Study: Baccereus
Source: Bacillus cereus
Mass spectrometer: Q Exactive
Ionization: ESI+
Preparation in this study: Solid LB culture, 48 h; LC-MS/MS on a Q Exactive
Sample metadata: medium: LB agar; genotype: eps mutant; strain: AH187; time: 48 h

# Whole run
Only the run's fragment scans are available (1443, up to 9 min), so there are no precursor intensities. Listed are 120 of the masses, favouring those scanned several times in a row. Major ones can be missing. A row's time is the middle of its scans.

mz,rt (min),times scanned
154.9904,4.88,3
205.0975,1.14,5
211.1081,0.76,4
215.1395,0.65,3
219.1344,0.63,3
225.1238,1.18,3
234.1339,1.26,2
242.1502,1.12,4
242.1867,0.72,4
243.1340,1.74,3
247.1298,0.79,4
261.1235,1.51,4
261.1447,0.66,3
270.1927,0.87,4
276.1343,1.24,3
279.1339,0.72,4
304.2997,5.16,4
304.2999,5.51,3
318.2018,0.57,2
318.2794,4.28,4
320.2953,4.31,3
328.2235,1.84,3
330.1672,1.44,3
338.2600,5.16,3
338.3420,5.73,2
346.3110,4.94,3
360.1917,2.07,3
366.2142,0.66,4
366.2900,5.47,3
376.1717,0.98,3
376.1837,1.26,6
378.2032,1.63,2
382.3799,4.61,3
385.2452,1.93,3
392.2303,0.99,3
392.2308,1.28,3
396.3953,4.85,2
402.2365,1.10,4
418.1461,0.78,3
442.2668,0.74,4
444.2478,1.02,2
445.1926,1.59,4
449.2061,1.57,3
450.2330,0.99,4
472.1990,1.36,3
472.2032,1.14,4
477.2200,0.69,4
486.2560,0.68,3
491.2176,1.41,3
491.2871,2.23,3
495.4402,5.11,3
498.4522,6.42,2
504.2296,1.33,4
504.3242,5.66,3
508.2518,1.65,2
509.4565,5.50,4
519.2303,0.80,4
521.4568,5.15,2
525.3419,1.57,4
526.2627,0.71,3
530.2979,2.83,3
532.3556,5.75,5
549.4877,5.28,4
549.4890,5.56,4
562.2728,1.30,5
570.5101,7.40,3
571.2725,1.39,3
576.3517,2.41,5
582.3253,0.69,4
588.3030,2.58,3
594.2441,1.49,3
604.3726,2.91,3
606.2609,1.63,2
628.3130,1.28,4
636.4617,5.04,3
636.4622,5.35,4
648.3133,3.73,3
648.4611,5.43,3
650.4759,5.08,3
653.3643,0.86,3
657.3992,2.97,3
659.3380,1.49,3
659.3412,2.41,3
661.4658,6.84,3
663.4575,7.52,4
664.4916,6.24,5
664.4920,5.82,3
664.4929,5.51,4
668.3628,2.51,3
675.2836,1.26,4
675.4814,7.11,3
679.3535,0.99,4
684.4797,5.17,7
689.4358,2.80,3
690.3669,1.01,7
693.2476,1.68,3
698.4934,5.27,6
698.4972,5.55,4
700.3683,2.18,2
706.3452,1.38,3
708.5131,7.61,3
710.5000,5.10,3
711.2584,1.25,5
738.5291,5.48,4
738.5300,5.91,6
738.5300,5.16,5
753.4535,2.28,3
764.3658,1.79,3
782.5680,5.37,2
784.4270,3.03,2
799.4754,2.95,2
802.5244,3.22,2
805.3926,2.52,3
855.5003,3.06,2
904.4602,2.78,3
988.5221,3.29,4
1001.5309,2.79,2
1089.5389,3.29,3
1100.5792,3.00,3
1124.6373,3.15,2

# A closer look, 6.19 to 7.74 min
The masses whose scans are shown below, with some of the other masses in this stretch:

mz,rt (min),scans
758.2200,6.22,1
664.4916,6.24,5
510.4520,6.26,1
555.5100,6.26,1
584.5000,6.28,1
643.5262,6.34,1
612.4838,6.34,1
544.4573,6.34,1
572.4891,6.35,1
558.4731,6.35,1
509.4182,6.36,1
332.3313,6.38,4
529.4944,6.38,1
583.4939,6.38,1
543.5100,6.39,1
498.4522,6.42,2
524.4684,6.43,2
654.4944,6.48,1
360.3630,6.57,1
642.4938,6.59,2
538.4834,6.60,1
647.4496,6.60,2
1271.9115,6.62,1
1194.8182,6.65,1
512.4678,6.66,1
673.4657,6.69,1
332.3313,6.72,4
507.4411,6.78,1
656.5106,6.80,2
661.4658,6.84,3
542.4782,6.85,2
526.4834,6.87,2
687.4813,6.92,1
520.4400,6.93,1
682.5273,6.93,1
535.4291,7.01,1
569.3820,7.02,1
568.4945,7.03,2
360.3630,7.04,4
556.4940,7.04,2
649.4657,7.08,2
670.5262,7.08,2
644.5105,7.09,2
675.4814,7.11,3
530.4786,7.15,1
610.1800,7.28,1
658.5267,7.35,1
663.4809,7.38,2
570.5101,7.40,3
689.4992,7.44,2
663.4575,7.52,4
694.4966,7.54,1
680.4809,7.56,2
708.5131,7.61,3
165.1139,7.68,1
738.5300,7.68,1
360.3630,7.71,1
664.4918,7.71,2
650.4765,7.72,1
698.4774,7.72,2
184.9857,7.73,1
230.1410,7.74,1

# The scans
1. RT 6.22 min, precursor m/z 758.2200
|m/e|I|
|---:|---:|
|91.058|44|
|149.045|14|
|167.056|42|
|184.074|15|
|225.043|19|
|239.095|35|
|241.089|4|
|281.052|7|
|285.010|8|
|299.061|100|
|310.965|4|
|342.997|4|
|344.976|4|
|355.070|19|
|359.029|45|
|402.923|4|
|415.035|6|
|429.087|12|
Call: Reads as siloxane background ion. (p = 0.95)

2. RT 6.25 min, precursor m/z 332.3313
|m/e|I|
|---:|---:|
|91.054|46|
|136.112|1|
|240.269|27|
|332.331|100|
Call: Peaks explained: 240.269 C16H34N+, 91.054 C7H7+. Tentatively Benzyl-dimethyl-tetradecylammonium, CCCCCCCCCCCCCC[N+](C)(C)Cc1ccccc1 or a related isomer (C23H42N, [M]+). (p = 0.60) Class: Benzene and substituted derivatives.

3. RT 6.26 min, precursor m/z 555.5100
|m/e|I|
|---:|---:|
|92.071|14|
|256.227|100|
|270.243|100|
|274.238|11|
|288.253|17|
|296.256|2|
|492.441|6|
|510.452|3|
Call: Ion formula probably C33H67N2O4+. This scan alone may not settle the call. (p = 0.75)

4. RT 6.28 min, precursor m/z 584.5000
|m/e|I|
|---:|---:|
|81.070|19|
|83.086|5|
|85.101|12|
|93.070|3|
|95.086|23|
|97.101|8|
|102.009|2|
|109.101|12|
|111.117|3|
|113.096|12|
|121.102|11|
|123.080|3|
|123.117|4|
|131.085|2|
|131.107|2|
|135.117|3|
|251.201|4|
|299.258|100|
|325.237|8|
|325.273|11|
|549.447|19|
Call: Low-mass fragments fit 113.096 C7H13O+, 109.101 C8H13+, 95.086 C7H11+, 85.101 C6H13+, 81.070 C6H9+. Tentative formulas, best first: C33H66N3O5+ 0.12. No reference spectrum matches.

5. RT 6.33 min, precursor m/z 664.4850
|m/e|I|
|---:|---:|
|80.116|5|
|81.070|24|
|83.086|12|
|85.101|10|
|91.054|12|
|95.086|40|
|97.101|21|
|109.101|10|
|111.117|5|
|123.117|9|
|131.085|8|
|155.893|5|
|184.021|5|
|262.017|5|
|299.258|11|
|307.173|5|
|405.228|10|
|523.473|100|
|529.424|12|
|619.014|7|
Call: Low-mass fragments fit 97.101 C7H13+, 95.086 C7H11+, 91.054 C7H7+, 83.086 C6H11+, 81.070 C6H9+. Formula: undetermined. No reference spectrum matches.

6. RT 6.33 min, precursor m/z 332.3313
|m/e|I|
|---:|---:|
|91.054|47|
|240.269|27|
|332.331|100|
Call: Assigned product ions: 240.269 C16H34N+, 91.054 C7H7+. Tentatively Benzyl-dimethyl-tetradecylammonium, CCCCCCCCCCCCCC[N+](C)(C)Cc1ccccc1 or a related isomer (C23H42N, [M]+). (p = 0.60) Class: Benzene and substituted derivatives.

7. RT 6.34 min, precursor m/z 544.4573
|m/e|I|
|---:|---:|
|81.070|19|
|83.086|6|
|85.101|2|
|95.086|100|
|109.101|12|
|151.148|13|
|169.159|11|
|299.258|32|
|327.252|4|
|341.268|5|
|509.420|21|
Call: Neutral losses: H2O + NH3 to 509.420. Peaks explained: 509.420 C31H57O5+, 299.258 C18H35O3+, 95.086 C7H11+. Ion formula probably C31H62NO6+.

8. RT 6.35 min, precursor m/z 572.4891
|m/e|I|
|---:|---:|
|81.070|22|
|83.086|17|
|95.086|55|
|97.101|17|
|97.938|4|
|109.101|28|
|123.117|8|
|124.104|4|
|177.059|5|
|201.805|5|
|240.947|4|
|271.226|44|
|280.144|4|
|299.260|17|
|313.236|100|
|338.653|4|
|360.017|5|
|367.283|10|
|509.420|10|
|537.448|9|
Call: Assigned product ions: 271.226 C16H31O3+, 95.086 C7H11+. The ion is C33H66NO6+. (p = 1.00) Class: Glycerolipids.

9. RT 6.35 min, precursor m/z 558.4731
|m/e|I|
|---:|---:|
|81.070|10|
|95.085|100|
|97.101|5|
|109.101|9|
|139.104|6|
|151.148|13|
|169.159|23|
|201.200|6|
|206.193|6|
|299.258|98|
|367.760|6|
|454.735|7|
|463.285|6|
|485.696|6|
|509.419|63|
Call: Assigned product ions: 509.419 C31H57O5+, 299.258 C18H35O3+, 95.085 C7H11+. Ion formula probably C32H64NO6+.

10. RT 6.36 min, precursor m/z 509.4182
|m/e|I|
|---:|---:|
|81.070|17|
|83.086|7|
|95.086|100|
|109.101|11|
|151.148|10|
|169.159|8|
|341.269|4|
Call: Low-mass fragments fit 169.159 C11H21O+, 151.148 C11H19+, 109.101 C8H13+, 95.086 C7H11+, 81.070 C6H9+. Tentative formulas, best first: C29H58NaO5+ 0.19. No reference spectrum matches.

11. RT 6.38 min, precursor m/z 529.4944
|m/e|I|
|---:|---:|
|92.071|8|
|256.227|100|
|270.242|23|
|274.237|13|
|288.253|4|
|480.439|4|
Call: Assigned product ions: 274.237 C15H32NO3+, 270.242 C16H32NO2+, 256.227 C15H30NO2+. C31H65N2O4+; most likely C31H61NO4 as [M+NH4]+. No structure assigned. (p = 0.76)

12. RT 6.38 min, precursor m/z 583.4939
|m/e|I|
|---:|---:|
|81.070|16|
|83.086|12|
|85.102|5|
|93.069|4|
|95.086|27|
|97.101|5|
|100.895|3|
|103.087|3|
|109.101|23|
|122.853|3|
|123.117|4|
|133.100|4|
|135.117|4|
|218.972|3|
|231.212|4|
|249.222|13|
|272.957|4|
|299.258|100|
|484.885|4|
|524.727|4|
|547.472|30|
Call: Neutral losses: 2 H2O to 547.472. Assigned ions: 547.472 C35H63O4+, 299.258 C18H35O3+, 249.222 C17H29O+, 109.101 C8H13+, 95.086 C7H11+, 81.070 C6H9+. Ion formula probably C35H67O6+.

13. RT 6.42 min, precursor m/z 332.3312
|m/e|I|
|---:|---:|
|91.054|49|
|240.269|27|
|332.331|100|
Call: Peaks explained: 240.269 C16H34N+, 91.054 C7H7+. Tentatively Benzyl-dimethyl-tetradecylammonium, CCCCCCCCCCCCCC[N+](C)(C)Cc1ccccc1 or a related isomer (C23H42N, [M]+). (p = 0.60) Class: Benzene and substituted derivatives.

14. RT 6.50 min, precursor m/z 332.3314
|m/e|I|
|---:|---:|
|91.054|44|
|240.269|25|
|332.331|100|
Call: Fragment formulas: 240.269 C16H34N+, 91.054 C7H7+. Tentatively Benzyl-dimethyl-tetradecylammonium, CCCCCCCCCCCCCC[N+](C)(C)Cc1ccccc1 or a related isomer (C23H42N, [M]+). (p = 0.61) Class: Benzene and substituted derivatives.

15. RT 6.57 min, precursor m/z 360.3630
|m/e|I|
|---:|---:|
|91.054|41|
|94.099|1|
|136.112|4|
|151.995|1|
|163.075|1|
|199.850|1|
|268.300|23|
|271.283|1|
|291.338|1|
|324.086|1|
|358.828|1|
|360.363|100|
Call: Peaks explained: 268.300 C18H38N+, 136.112 C9H14N+, 91.054 C7H7+. Likely Cetalkonium, CCCCCCCCCCCCCCCC[N+](C)(C)Cc1ccccc1 or a close isomer (C25H46N, [M]+). (p = 0.80) Class: Benzene and substituted derivatives.

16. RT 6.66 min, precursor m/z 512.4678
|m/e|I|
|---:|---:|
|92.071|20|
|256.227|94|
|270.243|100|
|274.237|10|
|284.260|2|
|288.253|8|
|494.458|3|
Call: Ion formula probably C31H62NO4+. This scan alone may not settle the call. (p = 0.89)

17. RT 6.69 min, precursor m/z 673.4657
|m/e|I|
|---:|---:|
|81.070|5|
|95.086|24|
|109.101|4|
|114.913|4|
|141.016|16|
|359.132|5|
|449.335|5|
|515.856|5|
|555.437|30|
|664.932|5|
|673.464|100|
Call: Fragments: 555.437 C34H60NaO4+, 141.016 C4H6NaO4+, 95.086 C7H11+, 81.070 C6H9+. C38H66NaO8+; most likely C38H66O8 as [M+Na]+. No structure assigned. (p = 0.73)

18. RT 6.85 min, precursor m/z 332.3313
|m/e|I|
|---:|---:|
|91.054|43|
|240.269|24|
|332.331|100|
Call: Assigned ions: 240.269 C16H34N+, 91.054 C7H7+. Tentatively Benzyl-dimethyl-tetradecylammonium, CCCCCCCCCCCCCC[N+](C)(C)Cc1ccccc1 or a related isomer (C23H42N, [M]+). (p = 0.60) Class: Benzene and substituted derivatives.

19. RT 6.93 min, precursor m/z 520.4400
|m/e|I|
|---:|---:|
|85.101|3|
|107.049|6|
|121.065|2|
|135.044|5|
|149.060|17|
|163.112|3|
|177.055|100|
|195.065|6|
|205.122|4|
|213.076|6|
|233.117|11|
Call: Low-mass fragments fit 107.049 C7H7O+. Tentative formulas, best first: C29H62NO4S+ 0.54. If right, neutral C29H61NO4S, [M+H]+. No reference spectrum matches.

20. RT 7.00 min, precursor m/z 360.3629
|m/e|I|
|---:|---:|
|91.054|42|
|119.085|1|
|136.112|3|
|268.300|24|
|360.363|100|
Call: Likely Cetalkonium, CCCCCCCCCCCCCCCC[N+](C)(C)Cc1ccccc1 or a close isomer (C25H46N, [M]+). (p = 0.81) Class: Benzene and substituted derivatives.

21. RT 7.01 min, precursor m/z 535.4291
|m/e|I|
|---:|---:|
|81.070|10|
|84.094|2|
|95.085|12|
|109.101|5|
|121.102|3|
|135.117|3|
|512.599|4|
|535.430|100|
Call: Tentative formulas, best first: C40H55+ 0.57. Assuming C40H55+: assigned product ions: 109.101 C8H13+, 95.085 C7H11+, 81.070 C6H9+. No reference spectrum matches.

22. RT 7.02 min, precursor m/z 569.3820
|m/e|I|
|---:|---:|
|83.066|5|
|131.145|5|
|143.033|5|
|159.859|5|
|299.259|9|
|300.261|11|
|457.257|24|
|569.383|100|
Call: Fragments: 457.257 C25H38NaO6+, 299.259 C18H35O3+. Ion formula probably C33H54NaO6+. (p = 0.74).
Possible structures for C33H54O6 [M+Na]+ (probability):
  Tris(2-ethylhexyl)trimellitate, CCCCC(CC)COC(=O)c1ccc(C(=O)OCC(CC)CCCC)c(C(=O)OCC(CC)CCCC)c1 (20%)
  trioctyl benzene-1,2,4-tricarboxylate, CCCCCCCCOC(=O)c1ccc(C(=O)OCCCCCCCC)c(C(=O)OCCCCCCCC)c1 (10%)
  trioctan-2-yl benzene-1,2,4-tricarboxylate, CCCCCCC(C)OC(=O)c1ccc(C(=O)OC(C)CCCCCC)c(C(=O)OC(C)CCCCCC)c1 (10%)
  tris(6-methylheptyl) benzene-1,2,4-tricarboxylate, CC(C)CCCCCOC(=O)c1ccc(C(=O)OCCCCCC(C)C)c(C(=O)OCCCCCC(C)C)c1 (3%)
  something else (57%)

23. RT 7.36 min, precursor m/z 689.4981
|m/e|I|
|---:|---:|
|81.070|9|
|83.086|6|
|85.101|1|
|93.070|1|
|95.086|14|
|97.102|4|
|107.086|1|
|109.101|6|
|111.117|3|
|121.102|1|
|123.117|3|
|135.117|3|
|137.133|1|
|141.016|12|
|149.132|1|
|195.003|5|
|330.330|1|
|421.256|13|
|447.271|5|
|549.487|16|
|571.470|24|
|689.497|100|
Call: Fragments: 421.256 C22H38NaO6+, 141.016 C4H6NaO4+, 95.086 C7H11+, 81.070 C6H9+. Ion formula probably C39H70NaO8+. (p = 0.51)

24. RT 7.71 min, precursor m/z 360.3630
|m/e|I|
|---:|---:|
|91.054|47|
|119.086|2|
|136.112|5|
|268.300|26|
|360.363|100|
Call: Likely Cetalkonium, CCCCCCCCCCCCCCCC[N+](C)(C)Cc1ccccc1 or a close isomer (C25H46N, [M]+). (p = 0.81) Class: Benzene and substituted derivatives.

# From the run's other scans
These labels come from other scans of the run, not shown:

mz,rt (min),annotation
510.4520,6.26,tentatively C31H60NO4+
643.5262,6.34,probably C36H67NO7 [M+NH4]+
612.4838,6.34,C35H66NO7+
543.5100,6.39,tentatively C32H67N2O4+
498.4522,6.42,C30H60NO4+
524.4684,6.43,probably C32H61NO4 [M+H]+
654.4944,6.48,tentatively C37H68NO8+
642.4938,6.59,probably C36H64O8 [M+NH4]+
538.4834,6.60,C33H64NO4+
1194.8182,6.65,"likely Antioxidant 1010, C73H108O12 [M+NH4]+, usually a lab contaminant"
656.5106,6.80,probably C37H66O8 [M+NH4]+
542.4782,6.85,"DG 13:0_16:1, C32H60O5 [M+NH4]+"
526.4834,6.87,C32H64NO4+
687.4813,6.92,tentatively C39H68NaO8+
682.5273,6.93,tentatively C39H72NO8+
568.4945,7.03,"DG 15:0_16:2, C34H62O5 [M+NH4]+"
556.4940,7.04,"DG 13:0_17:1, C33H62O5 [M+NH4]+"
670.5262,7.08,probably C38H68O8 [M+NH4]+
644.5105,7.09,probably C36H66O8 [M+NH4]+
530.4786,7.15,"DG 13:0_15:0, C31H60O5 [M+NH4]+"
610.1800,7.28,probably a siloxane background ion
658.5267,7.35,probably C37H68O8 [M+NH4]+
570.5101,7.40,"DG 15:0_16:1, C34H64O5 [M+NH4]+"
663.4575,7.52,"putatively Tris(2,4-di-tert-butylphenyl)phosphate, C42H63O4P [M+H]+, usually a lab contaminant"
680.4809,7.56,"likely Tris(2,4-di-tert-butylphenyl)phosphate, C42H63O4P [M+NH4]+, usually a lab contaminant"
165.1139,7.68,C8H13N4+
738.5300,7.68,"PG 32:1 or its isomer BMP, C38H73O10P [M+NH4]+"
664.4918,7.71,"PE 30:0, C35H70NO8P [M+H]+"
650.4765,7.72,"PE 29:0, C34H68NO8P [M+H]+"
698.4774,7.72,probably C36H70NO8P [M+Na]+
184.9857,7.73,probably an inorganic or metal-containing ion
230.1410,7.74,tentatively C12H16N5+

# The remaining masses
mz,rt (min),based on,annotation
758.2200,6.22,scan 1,probably a siloxane background ion
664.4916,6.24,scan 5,unknown
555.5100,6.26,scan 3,tentatively C33H67N2O4+
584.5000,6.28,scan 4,unknown
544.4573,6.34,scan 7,tentatively C31H62NO6+
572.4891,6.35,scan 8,C33H66NO6+
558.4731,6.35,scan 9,tentatively C32H64NO6+
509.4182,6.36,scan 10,unknown
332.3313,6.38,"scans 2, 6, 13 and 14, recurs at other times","tentatively Benzyl-dimethyl-tetradecylammonium or an isomer, C23H42N [M]+, usually a lab contaminant (perhaps background, or a peak's tail)"
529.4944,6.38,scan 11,probably C31H61NO4 [M+NH4]+
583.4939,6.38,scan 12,tentatively C35H67O6+
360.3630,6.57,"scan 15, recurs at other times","likely Cetalkonium or an isomer, C25H46N [M]+, usually a lab contaminant (perhaps background, or a peak's tail)"
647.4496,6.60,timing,probably [M+Na]+ of the molecule that gives 642.4938 (C36H64O8)
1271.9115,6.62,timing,probably [2M+Na]+ of the molecule that gives 642.4938 (C36H64O8)
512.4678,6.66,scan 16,tentatively C31H62NO4+
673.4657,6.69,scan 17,probably C38H66O8 [M+Na]+
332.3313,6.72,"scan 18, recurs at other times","tentatively Benzyl-dimethyl-tetradecylammonium or an isomer, C23H42N [M]+, usually a lab contaminant (perhaps background, or a peak's tail)"
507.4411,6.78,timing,probably [M+H-H2O]+ of the molecule that gives 542.4782 (DG 13:0_16:1)
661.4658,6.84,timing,probably [M+Na]+ of the molecule that gives 656.5106 (C37H66O8)
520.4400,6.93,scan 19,unknown
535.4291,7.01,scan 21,unknown
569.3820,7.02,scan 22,tentatively C33H54NaO6+
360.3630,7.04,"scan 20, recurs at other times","likely Cetalkonium or an isomer, C25H46N [M]+, usually a lab contaminant (perhaps background, or a peak's tail)"
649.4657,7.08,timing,probably [M+Na]+ of the molecule that gives 644.5105 (C36H66O8)
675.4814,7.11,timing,probably [M+Na]+ of the molecule that gives 670.5262 (C38H68O8)
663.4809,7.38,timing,probably [M+Na]+ of the molecule that gives 658.5267 (C37H68O8)
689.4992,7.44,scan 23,tentatively C39H70NaO8+
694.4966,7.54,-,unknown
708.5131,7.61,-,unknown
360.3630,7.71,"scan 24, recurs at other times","likely Cetalkonium or an isomer, C25H46N [M]+, usually a lab contaminant (perhaps background, or a peak's tail)"

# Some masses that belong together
- At 6.59 min, 3 masses probably come from one molecule, C36H64O8: 642.4938 [M+NH4]+, 647.4496 [M+Na]+ and 1271.9115 [2M+Na]+.
- At 6.80 min, 2 masses probably come from one molecule, C37H66O8: 656.5106 [M+NH4]+ and 661.4658 [M+Na]+.
- At 6.85 min, 2 masses probably come from one molecule, DG 13:0_16:1 (C32H60O5): 542.4782 [M+NH4]+ and 507.4411 [M+H-H2O]+.
- At 7.08 min, 2 masses probably come from one molecule, C38H68O8: 670.5262 [M+NH4]+ and 675.4814 [M+Na]+.
- At 7.09 min, 2 masses probably come from one molecule, C36H66O8: 644.5105 [M+NH4]+ and 649.4657 [M+Na]+.
- At 7.35 min, 2 masses probably come from one molecule, C37H68O8: 658.5267 [M+NH4]+ and 663.4809 [M+Na]+.